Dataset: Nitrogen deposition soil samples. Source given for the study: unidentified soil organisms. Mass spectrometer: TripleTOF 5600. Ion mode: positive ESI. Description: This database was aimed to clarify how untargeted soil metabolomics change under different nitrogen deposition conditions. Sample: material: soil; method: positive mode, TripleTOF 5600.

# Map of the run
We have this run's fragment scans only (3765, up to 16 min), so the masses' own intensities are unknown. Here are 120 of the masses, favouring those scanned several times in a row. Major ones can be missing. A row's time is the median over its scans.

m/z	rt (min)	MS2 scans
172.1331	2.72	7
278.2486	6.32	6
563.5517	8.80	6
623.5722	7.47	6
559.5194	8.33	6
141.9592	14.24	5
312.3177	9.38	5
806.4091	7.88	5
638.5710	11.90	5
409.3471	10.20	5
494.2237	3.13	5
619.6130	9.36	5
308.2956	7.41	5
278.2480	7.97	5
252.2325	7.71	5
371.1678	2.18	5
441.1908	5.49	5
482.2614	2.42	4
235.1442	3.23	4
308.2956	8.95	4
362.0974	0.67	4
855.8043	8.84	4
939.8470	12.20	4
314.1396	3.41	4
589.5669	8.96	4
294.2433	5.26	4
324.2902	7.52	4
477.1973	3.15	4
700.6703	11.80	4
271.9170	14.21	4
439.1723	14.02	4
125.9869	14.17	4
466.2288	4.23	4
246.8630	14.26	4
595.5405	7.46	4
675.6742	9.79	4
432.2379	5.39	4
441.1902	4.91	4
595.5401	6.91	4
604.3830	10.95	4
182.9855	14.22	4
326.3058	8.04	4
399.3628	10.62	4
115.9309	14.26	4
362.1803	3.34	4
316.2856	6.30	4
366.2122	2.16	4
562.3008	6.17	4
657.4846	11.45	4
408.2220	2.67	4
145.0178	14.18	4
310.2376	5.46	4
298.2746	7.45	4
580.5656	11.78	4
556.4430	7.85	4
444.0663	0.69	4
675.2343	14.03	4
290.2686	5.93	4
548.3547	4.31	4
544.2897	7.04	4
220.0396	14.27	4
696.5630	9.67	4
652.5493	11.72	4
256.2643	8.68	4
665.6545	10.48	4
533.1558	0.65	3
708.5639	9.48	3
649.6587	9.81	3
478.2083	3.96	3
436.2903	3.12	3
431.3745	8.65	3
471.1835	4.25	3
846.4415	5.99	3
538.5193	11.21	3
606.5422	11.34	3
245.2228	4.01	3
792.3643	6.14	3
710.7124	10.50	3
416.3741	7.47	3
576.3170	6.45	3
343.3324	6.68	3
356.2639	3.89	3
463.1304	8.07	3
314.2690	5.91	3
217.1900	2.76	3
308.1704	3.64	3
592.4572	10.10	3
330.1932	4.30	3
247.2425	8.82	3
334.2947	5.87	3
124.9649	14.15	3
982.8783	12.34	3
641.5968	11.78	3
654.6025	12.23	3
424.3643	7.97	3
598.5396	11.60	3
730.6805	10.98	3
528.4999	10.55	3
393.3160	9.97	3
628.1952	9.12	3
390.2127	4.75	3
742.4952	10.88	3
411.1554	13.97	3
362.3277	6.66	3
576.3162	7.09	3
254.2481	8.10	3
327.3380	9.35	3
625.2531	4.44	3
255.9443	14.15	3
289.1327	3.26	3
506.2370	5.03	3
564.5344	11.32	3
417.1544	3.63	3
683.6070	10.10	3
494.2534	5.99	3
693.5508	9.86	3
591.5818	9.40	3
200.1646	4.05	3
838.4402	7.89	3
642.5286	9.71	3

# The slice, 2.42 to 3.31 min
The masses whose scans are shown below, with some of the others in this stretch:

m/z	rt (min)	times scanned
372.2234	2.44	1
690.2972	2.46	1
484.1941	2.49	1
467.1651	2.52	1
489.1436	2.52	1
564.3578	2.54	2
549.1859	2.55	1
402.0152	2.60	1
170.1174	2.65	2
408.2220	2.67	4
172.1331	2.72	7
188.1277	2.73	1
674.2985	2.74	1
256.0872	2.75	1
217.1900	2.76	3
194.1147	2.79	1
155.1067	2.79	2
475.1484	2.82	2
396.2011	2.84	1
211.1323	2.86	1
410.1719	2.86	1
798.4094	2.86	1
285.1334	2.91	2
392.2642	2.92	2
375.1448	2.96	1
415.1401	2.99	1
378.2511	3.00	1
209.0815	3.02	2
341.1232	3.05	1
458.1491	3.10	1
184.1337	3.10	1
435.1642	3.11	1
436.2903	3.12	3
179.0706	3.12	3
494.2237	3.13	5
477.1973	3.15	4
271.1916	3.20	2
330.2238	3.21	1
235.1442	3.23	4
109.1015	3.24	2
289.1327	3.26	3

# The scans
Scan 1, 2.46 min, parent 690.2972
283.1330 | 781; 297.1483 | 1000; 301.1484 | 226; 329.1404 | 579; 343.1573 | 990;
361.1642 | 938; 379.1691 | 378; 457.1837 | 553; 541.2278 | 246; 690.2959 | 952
Ion formula probably C31H48NO16+.
Assigned peaks: 283.1330 = C18H19O3+; 297.1483 = C19H21O3+; 301.1484 = C11H25O9+; 329.1404 = C19H21O5+; 361.1642 = C20H25O6+; 379.1691 = C27H23O2+; 541.2278 = C26H37O12+; 690.2959 = precursor

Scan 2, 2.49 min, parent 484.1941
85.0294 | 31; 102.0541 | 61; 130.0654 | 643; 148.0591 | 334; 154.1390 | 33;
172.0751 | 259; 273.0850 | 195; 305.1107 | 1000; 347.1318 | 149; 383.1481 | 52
Ion formula probably C21H30N3O10+. Another ion of the same compound would help confirm this.
Assigned peaks: 102.0541 = C4H8NO2+; 130.0654 = C9H8N+; 148.0591 = C5H10NO4+; 172.0751 = C11H10NO+; 347.1318 = C15H23O9+

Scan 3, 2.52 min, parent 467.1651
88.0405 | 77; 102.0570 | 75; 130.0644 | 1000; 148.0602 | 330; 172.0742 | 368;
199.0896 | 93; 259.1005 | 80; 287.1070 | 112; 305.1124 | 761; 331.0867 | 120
[M+H]+ of C21H26N2O10; a weak lead is COC(=O)CC(NC(=O)Cc1cn(C2OC(CO)C(O)C(O)C2O)c2ccccc12)C(=O)O or something close to it. Class: Nucleoside and nucleotide analogues.
Assigned peaks: 88.0405 = C3H6NO2+; 130.0644 = C9H8N+; 148.0602 = C5H10NO4+; 305.1124 = C15H17N2O5+
Possible structures for C21H26N2O10 [M+H]+ (probability): COC(=O)CC(NC(=O)Cc1cn(C2OC(CO)C(O)C(O)C2O)c2ccccc12)C(=O)O: 0.14; COC(=O)C(CC(=O)O)NC(=O)Cc1cn(C2OC(CO)C(O)C(O)C2O)c2ccccc12: 0.05; not listed: 0.81

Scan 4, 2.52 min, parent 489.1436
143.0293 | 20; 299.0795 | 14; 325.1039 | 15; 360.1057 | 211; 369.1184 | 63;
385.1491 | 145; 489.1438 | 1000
Appears at about the same time as scan 3, and the two masses fit one molecule, C21H26N2O10, as [M+H]+ there and [M+Na]+ here. The ion is then C21H26N2NaO10+.
Assigned peaks: 360.1057 = C16H19NNaO7+; 489.1438 = precursor

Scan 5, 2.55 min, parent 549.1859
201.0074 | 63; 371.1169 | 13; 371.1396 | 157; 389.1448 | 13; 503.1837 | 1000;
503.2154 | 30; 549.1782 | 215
Precursor loses CH2O2 to 503.1837. Ranked ion formulas (unconfirmed): C29H29N2O9+, score 0.26.

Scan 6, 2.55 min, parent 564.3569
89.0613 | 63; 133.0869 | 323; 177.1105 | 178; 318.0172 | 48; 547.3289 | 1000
Tentatively dodecaethylene glycol, OCCOCCOCCOCCOCCOCCOCCOCCOCCOCCOCCOCCO (C24H50O13, [M+NH4]+). Class: Organooxygen compounds.
Assigned peaks: 89.0613 = C4H9O2+; 133.0869 = C6H13O3+; 547.3289 = C24H51O13+
Possible structures for C24H50O13 [M+NH4]+ (probability): dodecaethylene glycol, OCCOCCOCCOCCOCCOCCOCCOCCOCCOCCOCCOCCO: 0.64; not listed: 0.36

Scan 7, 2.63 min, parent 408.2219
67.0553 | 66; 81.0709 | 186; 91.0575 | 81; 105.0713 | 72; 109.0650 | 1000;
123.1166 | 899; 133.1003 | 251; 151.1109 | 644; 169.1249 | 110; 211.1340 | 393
C18H34NO9+; most likely C18H30O9 as [M+NH4]+. No structure assigned.
Assigned peaks: 67.0553 = C5H7+; 81.0709 = C6H9+; 105.0713 = C8H9+; 109.0650 = C7H9O+; 123.1166 = C9H15+; 133.1003 = C10H13+; 151.1109 = C10H15O+; 211.1340 = C12H19O3+

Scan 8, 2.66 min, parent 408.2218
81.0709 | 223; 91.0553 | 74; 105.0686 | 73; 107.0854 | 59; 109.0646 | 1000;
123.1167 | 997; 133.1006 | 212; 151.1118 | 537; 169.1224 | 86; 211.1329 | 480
C18H34NO9+; most likely C18H30O9 as [M+NH4]+. No structure assigned.
Assigned peaks: 81.0709 = C6H9+; 91.0553 = C7H7+; 105.0686 = C8H9+; 107.0854 = C8H11+; 109.0646 = C7H9O+; 123.1167 = C9H15+; 133.1006 = C10H13+; 151.1118 = C10H15O+; 169.1224 = C10H17O2+; 211.1329 = C12H19O3+

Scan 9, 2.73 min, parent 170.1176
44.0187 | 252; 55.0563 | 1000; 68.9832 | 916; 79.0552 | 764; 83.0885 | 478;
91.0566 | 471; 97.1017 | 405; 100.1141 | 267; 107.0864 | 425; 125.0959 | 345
C9H16NO2+; most likely C9H15NO2 as [M+H]+. No structure assigned. Much of the strong signal is not assigned to this ion.

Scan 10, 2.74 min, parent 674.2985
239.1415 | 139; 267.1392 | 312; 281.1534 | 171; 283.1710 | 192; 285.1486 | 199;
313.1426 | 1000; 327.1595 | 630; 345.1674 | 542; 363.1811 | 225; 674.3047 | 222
Ranked ion formulas (unconfirmed): C31H48NO15+, score 0.15.

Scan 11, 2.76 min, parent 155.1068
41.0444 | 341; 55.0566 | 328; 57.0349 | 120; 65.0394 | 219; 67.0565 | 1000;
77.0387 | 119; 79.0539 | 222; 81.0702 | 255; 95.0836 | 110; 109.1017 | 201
C9H15O2+; most likely C9H14O2 as [M+H]+. No structure assigned. Much of the strong signal is not assigned to this ion.

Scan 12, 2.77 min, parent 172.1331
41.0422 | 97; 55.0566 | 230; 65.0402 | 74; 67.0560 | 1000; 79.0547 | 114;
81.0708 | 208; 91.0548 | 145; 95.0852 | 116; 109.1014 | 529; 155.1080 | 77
Comes out with scan 11, and the two masses fit one molecule, C9H14O2, as [M+H]+ there and [M+NH4]+ here. That would make the ion C9H18NO2+.

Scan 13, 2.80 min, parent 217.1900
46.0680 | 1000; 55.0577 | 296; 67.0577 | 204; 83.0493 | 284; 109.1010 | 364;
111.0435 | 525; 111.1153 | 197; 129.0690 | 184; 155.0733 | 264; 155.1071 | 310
No annotation.

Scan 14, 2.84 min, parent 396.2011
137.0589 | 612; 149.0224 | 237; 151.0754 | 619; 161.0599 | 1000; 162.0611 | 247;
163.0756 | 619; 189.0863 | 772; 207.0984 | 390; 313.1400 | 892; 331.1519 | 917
Tentatively 4,7,9,9'-Tetrahydroxy-3,3'-dimethoxy-8-O-4'-neolignan, COc1cc(C(O)C(CO)Oc2ccc(CCCO)cc2OC)ccc1O (C20H26O7, [M+NH4]+).
Assigned peaks: 137.0589 = C8H9O2+; 149.0224 = C8H5O3+; 151.0754 = C9H11O2+; 161.0599 = C10H9O2+; 163.0756 = C10H11O2+; 331.1519 = C19H23O5+
Possible structures for C20H26O7 [M+NH4]+ (probability): 4,7,9,9'-Tetrahydroxy-3,3'-dimethoxy-8-O-4'-neolignan, COc1cc(C(O)C(CO)Oc2ccc(CCCO)cc2OC)ccc1O: 0.68; not listed: 0.32

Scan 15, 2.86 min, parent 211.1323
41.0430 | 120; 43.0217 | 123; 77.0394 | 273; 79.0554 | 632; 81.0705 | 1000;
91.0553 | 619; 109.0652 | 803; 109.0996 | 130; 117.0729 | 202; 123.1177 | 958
C12H19O3+; most likely C12H18O3 as [M+H]+. No structure assigned. Class: Prenol lipids.
Assigned peaks: 77.0394 = C6H5+; 79.0554 = C6H7+; 81.0705 = C6H9+; 91.0553 = C7H7+; 109.0652 = C7H9O+; 123.1177 = C9H15+
Possible structures for C12H18O3 [M+H]+ (probability): COC(=O)C12CCC(C)(C(=O)C1)C2(C)C: 0.08; CC(=O)OC1C(=O)C(C)=CCC1C(C)C (in silico): 0.05; (4,7,7-trimethyl-3-oxo-1-bicyclo[2.2.1]heptanyl) acetate, CC(=O)OC12CCC(C)(C(=O)C1)C2(C)C: 0.03; not listed: 0.84

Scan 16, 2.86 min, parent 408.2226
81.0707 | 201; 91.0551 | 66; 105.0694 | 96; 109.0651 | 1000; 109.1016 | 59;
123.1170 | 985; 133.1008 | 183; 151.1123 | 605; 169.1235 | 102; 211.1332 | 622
C18H34NO9+; most likely C18H30O9 as [M+NH4]+. No structure assigned.
Assigned peaks: 81.0707 = C6H9+; 91.0551 = C7H7+; 105.0694 = C8H9+; 109.0651 = C7H9O+; 109.1016 = C8H13+; 123.1170 = C9H15+; 133.1008 = C10H13+; 151.1123 = C10H15O+; 169.1235 = C10H17O2+; 211.1332 = C12H19O3+

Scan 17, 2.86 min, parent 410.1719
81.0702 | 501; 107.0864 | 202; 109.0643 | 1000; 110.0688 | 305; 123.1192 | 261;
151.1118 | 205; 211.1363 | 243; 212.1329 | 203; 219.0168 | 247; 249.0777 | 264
Low-mass fragments fit 107.0864 C8H11+, 81.0702 C6H9+.

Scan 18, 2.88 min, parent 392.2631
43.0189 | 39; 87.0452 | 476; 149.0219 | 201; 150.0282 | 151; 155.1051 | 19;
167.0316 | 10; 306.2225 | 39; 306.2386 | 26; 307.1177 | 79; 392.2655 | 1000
Low-mass fragments fit 87.0452 C4H7O2+, 43.0189 C2H3O+.

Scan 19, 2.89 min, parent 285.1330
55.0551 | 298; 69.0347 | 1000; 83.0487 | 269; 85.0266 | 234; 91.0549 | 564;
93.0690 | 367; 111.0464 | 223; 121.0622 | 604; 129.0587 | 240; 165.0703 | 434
C14H21O6+; most likely C14H20O6 as [M+H]+. No structure assigned. This scan alone may not settle the call.
Assigned peaks: 55.0551 = C4H7+; 69.0347 = C4H5O+; 83.0487 = C5H7O+; 91.0549 = C7H7+; 93.0690 = C7H9+; 165.0703 = C13H9+
Possible structures for C14H20O6 [M+H]+ (probability): Cc1ccc(C2OCC(O)C(C(O)C(O)CO)O2)cc1: 0.10; Cc1ccc(C2OC(CO)C(O)C(C(O)CO)O2)cc1: 0.08; OCC(O)C1OCc2ccccc2COC1C(O)CO: 0.05; not listed: 0.77

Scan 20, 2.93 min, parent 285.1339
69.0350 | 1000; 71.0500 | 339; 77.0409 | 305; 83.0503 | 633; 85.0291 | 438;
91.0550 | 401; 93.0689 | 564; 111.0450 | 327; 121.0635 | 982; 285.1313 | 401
C14H21O6+; most likely C14H20O6 as [M+H]+. No structure assigned.
Assigned peaks: 69.0350 = C4H5O+; 71.0500 = C4H7O+; 83.0503 = C5H7O+; 85.0291 = C4H5O2+; 91.0550 = C7H7+; 93.0689 = C7H9+; 111.0450 = C6H7O2+; 121.0635 = C8H9O+; 285.1313 = precursor
Possible structures for C14H20O6 [M+H]+ (probability): Cc1ccc(C2OCC(O)C(C(O)C(O)CO)O2)cc1: 0.11; Cc1ccc(C2OC(CO)C(O)C(C(O)CO)O2)cc1: 0.09; OCC(O)C1OCc2ccccc2COC1C(O)CO: 0.06; not listed: 0.74

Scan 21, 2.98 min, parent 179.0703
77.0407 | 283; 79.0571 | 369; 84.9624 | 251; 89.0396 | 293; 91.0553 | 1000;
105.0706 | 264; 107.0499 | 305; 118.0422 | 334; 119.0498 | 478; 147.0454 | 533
C10H11O3+; most likely C10H10O3 as [M+H]+. No structure assigned.
Assigned peaks: 89.0396 = C7H5+; 91.0553 = C7H7+; 105.0706 = C8H9+; 107.0499 = C7H7O+; 119.0498 = C8H7O+; 147.0454 = C9H7O2+
Possible structures for C10H10O3 [M+H]+ (probability): Coniferyl aldehyde, COc1cc(C=CC=O)ccc1O: 0.12; 3-(3-hydroxy-4-methoxyphenyl)prop-2-enal, COc1ccc(C=CC=O)cc1O: 0.08; 7-methoxy-2H-chromen-8-ol, COc1ccc2c(c1O)OCC=C2: 0.03; not listed: 0.77

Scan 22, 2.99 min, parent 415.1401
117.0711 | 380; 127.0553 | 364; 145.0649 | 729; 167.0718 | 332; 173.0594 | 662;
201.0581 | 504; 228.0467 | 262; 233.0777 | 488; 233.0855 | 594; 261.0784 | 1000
Ion formula probably C22H23O8+.
Assigned peaks: 117.0711 = C9H9+; 127.0553 = C10H7+; 145.0649 = C10H9O+; 167.0718 = C9H11O3+; 173.0594 = C11H9O2+; 261.0784 = C14H13O5+

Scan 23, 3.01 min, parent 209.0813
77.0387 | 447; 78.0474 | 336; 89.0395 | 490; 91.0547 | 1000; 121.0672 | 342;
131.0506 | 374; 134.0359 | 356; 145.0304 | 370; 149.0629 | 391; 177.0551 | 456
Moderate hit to Sinapaldehyde, COc1cc(C=CC=O)cc(OC)c1O; C11H12O4 as [M+H]+. The formula is firmer than the structure. Compound class: Benzenoids > Phenols.
Assigned peaks: 77.0387 = C6H5+; 89.0395 = C7H5+; 91.0547 = C7H7+; 131.0506 = C9H7O+; 177.0551 = C10H9O3+

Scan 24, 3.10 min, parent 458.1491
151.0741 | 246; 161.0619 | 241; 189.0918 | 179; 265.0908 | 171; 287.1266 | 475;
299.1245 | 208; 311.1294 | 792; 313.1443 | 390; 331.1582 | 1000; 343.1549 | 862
No annotation.

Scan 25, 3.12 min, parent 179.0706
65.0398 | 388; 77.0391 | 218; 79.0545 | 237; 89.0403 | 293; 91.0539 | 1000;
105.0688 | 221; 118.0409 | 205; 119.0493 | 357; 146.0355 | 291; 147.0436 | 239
C10H11O3+; most likely C10H10O3 as [M+H]+. No structure assigned.
Assigned peaks: 65.0398 = C5H5+; 77.0391 = C6H5+; 79.0545 = C6H7+; 89.0403 = C7H5+; 91.0539 = C7H7+; 105.0688 = C8H9+; 119.0493 = C8H7O+; 147.0436 = C9H7O2+
Possible structures for C10H10O3 [M+H]+ (probability): Coniferyl aldehyde, COc1cc(C=CC=O)ccc1O: 0.12; 3-(3-hydroxy-4-methoxyphenyl)prop-2-enal, COc1ccc(C=CC=O)cc1O: 0.08; 7-methoxy-2H-chromen-8-ol, COc1ccc2c(c1O)OCC=C2: 0.03; not listed: 0.77

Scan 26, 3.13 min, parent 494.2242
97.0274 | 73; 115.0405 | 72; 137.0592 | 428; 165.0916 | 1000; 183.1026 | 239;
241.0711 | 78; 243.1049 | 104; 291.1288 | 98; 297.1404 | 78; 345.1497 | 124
C21H36NO12+; most likely C21H32O12 as [M+NH4]+. No structure assigned.
Assigned peaks: 97.0274 = C5H5O2+; 115.0405 = C5H7O3+; 137.0592 = C8H9O2+; 165.0916 = C10H13O2+; 183.1026 = C10H15O3+; 241.0711 = C11H13O6+

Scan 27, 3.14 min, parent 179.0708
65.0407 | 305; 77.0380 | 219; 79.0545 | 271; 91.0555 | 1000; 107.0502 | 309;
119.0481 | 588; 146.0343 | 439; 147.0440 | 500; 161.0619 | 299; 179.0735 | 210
C10H11O3+; most likely C10H10O3 as [M+H]+. No structure assigned.
Assigned peaks: 77.0380 = C6H5+; 79.0545 = C6H7+; 91.0555 = C7H7+; 107.0502 = C7H7O+; 119.0481 = C8H7O+; 147.0440 = C9H7O2+
Possible structures for C10H10O3 [M+H]+ (probability): Coniferyl aldehyde, COc1cc(C=CC=O)ccc1O: 0.14; 3-(3-hydroxy-4-methoxyphenyl)prop-2-enal, COc1ccc(C=CC=O)cc1O: 0.14; 3-(2-hydroxy-3-methoxyphenyl)prop-2-enal, COc1cccc(C=CC=O)c1O: 0.05; 3-(3-hydroxy-2-methoxyphenyl)prop-2-enal, COc1c(O)cccc1C=CC=O: 0.04; not listed: 0.63

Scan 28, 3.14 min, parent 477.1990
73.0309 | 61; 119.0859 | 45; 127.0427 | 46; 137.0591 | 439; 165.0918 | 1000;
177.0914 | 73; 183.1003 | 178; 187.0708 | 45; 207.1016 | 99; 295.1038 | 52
Appears at about the same time as scan 26, and together they fit one molecule, C21H32O12, as [M+NH4]+ there and [M+H]+ here. The ion is then C21H33O12+.
Assigned peaks: 119.0859 = C9H11+; 137.0591 = C8H9O2+; 165.0918 = C10H13O2+; 177.0914 = C11H13O2+; 183.1003 = C10H15O3+; 207.1016 = C12H15O3+; 295.1038 = C11H19O9+

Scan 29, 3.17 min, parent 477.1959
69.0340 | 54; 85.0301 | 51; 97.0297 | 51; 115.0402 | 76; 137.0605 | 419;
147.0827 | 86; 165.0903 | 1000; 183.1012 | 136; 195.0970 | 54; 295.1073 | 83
Elutes with scan 26, and the two masses fit one molecule, C21H32O12, as [M+NH4]+ there and [M+H]+ here. That would make the ion C21H33O12+.
Assigned peaks: 69.0340 = C4H5O+; 85.0301 = C4H5O2+; 97.0297 = C5H5O2+; 115.0402 = C5H7O3+; 137.0605 = C8H9O2+; 165.0903 = C10H13O2+; 183.1012 = C10H15O3+

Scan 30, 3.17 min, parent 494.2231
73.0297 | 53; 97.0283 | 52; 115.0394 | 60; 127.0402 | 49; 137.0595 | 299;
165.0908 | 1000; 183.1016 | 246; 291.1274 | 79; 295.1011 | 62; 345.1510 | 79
C21H36NO12+; most likely C21H32O12 as [M+NH4]+. No structure assigned.
Assigned peaks: 73.0297 = C3H5O2+; 97.0283 = C5H5O2+; 115.0394 = C5H7O3+; 127.0402 = C6H7O3+; 137.0595 = C8H9O2+; 165.0908 = C10H13O2+; 183.1016 = C10H15O3+; 295.1011 = C11H19O9+

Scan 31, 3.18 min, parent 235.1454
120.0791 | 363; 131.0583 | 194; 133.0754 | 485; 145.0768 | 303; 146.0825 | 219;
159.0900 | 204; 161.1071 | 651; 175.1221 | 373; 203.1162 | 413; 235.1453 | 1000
Tentatively Fungerin, COC(=O)C=Cc1ncn(C)c1CC=C(C)C (C13H18N2O2, [M+H]+).
Assigned peaks: 133.0754 = C8H9N2+; 145.0768 = C9H9N2+; 161.1071 = C10H13N2+; 175.1221 = C11H15N2+; 235.1453 = precursor
Possible structures for C13H18N2O2 [M+H]+ (probability): Fungerin, COC(=O)C=Cc1ncn(C)c1CC=C(C)C: 0.53; COC(=O)C1CC(C)=C(C)CC1c1cnc[nH]1: 0.03; not listed: 0.44

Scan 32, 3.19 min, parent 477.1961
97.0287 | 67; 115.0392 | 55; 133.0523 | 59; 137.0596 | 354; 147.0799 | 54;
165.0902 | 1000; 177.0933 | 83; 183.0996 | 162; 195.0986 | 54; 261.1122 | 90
Appears at about the same time as scan 26, and the two masses fit one molecule, C21H32O12, as [M+NH4]+ there and [M+H]+ here. That would make the ion C21H33O12+.
Assigned peaks: 97.0287 = C5H5O2+; 115.0392 = C5H7O3+; 137.0596 = C8H9O2+; 147.0799 = C10H11O+; 165.0902 = C10H13O2+; 261.1122 = C15H17O4+

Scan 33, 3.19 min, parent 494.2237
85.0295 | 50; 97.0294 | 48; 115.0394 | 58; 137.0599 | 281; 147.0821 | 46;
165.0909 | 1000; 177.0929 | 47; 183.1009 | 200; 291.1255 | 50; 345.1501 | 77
C21H36NO12+; most likely C21H32O12 as [M+NH4]+. No structure assigned.
Assigned peaks: 85.0295 = C4H5O2+; 97.0294 = C5H5O2+; 115.0394 = C5H7O3+; 137.0599 = C8H9O2+; 147.0821 = C10H11O+; 165.0909 = C10H13O2+; 177.0929 = C11H13O2+; 183.1009 = C10H15O3+

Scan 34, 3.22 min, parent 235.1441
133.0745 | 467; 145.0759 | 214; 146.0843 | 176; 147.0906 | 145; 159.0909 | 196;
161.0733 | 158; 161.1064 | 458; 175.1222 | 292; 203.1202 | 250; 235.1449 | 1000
Ion formula C13H19N2O2+; adduct and structure open.
Assigned peaks: 145.0759 = C9H9N2+; 147.0906 = C9H11N2+; 159.0909 = C10H11N2+; 161.1064 = C10H13N2+; 175.1222 = C11H15N2+; 203.1202 = C12H15N2O+; 235.1449 = precursor

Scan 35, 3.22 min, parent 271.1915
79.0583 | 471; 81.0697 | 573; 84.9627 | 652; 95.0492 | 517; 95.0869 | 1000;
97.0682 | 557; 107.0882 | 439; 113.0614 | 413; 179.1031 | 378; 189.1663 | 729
C15H27O4+; most likely C15H26O4 as [M+H]+. No structure assigned.

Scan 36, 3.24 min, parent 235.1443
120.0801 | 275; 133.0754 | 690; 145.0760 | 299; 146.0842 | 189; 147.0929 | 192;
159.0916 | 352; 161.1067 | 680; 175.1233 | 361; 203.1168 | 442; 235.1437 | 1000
Tentatively Fungerin, COC(=O)C=Cc1ncn(C)c1CC=C(C)C (C13H18N2O2, [M+H]+).
Assigned peaks: 120.0801 = C8H10N+; 133.0754 = C8H9N2+; 145.0760 = C9H9N2+; 147.0929 = C9H11N2+; 159.0916 = C10H11N2+; 161.1067 = C10H13N2+; 175.1233 = C11H15N2+; 203.1168 = C12H15N2O+; 235.1437 = precursor
Possible structures for C13H18N2O2 [M+H]+ (probability): Fungerin, COC(=O)C=Cc1ncn(C)c1CC=C(C)C: 0.54; COC(=O)C1CC(C)=C(C)CC1c1cnc[nH]1: 0.03; not listed: 0.43

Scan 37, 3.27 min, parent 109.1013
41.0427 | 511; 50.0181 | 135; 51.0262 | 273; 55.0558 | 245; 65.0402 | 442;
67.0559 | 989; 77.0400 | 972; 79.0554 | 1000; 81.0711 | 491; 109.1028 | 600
Ion formula C8H13+; adduct and structure open.
Assigned peaks: 55.0558 = C4H7+; 65.0402 = C5H5+; 67.0559 = C5H7+; 79.0554 = C6H7+; 81.0711 = C6H9+; 109.1028 = precursor

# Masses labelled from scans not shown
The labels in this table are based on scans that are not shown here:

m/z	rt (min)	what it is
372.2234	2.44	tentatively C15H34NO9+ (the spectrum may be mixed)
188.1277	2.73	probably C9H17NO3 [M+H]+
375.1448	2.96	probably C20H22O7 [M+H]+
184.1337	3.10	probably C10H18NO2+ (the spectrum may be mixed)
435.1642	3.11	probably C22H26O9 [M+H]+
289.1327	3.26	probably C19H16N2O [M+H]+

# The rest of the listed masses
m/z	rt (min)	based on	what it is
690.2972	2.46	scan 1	tentatively C31H48NO16+
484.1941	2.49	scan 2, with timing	probably [M+NH4]+ of the molecule that gives 467.1651 (C21H26N2O10)
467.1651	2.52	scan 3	tentatively COC(=O)CC(NC(=O)Cc1cn(C2OC(CO)C(O)C(O)C2O)c2ccccc12)C(=O)O or an isomer, C21H26N2O10 [M+H]+
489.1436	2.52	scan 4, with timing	probably [M+Na]+ of the molecule that gives 467.1651 (C21H26N2O10)
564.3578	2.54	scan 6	tentatively dodecaethylene glycol, C24H50O13 [M+NH4]+, usually a lab contaminant
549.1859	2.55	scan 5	unknown
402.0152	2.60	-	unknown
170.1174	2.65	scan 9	probably C9H15NO2 [M+H]+ (the spectrum may be mixed)
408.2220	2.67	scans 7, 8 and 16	probably C18H30O9 [M+NH4]+
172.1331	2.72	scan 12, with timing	probably [M+NH4]+ of the molecule that gives 155.1067 (C9H14O2)
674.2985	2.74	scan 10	unknown
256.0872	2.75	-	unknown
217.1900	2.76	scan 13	unknown
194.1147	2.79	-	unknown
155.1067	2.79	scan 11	probably C9H14O2 [M+H]+ (the spectrum may be mixed)
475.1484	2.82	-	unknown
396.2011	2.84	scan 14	tentatively 4,7,9,9'-Tetrahydroxy-3,3'-dimethoxy-8-O-4'-neolignan, C20H26O7 [M+NH4]+
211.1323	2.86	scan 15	probably C12H18O3 [M+H]+
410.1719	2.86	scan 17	unknown
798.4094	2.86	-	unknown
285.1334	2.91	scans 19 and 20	probably C14H20O6 [M+H]+
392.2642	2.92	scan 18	unknown
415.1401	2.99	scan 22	tentatively C22H23O8+
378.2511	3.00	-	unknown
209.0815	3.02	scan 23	tentatively Sinapaldehyde or an isomer, C11H12O4 [M+H]+
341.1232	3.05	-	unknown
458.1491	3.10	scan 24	unknown
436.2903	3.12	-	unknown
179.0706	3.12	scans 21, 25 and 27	probably C10H10O3 [M+H]+
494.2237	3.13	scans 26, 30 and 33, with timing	probably [M+NH4]+ of the molecule that gives 477.1973 (C21H32O12)
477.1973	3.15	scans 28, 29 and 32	probably C21H32O12 [M+H]+
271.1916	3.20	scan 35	probably C15H26O4 [M+H]+
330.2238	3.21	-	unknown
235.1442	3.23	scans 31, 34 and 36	tentatively Fungerin, C13H18N2O2 [M+H]+
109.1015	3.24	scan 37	C8H13+

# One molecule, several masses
- At 2.52 min, 3 masses probably come from one molecule, tentatively COC(=O)CC(NC(=O)Cc1cn(C2OC(CO)C(O)C(O)C2O)c2ccccc12)C(=O)O or an isomer (C21H26N2O10): 467.1651 [M+H]+, 489.1436 [M+Na]+ and 484.1941 [M+NH4]+.
- At 2.79 min, 2 masses probably come from one molecule, C9H14O2: 155.1067 [M+H]+ and 172.1331 [M+NH4]+.
- At 3.15 min, 2 masses probably come from one molecule, C21H32O12: 477.1973 [M+H]+ and 494.2237 [M+NH4]+.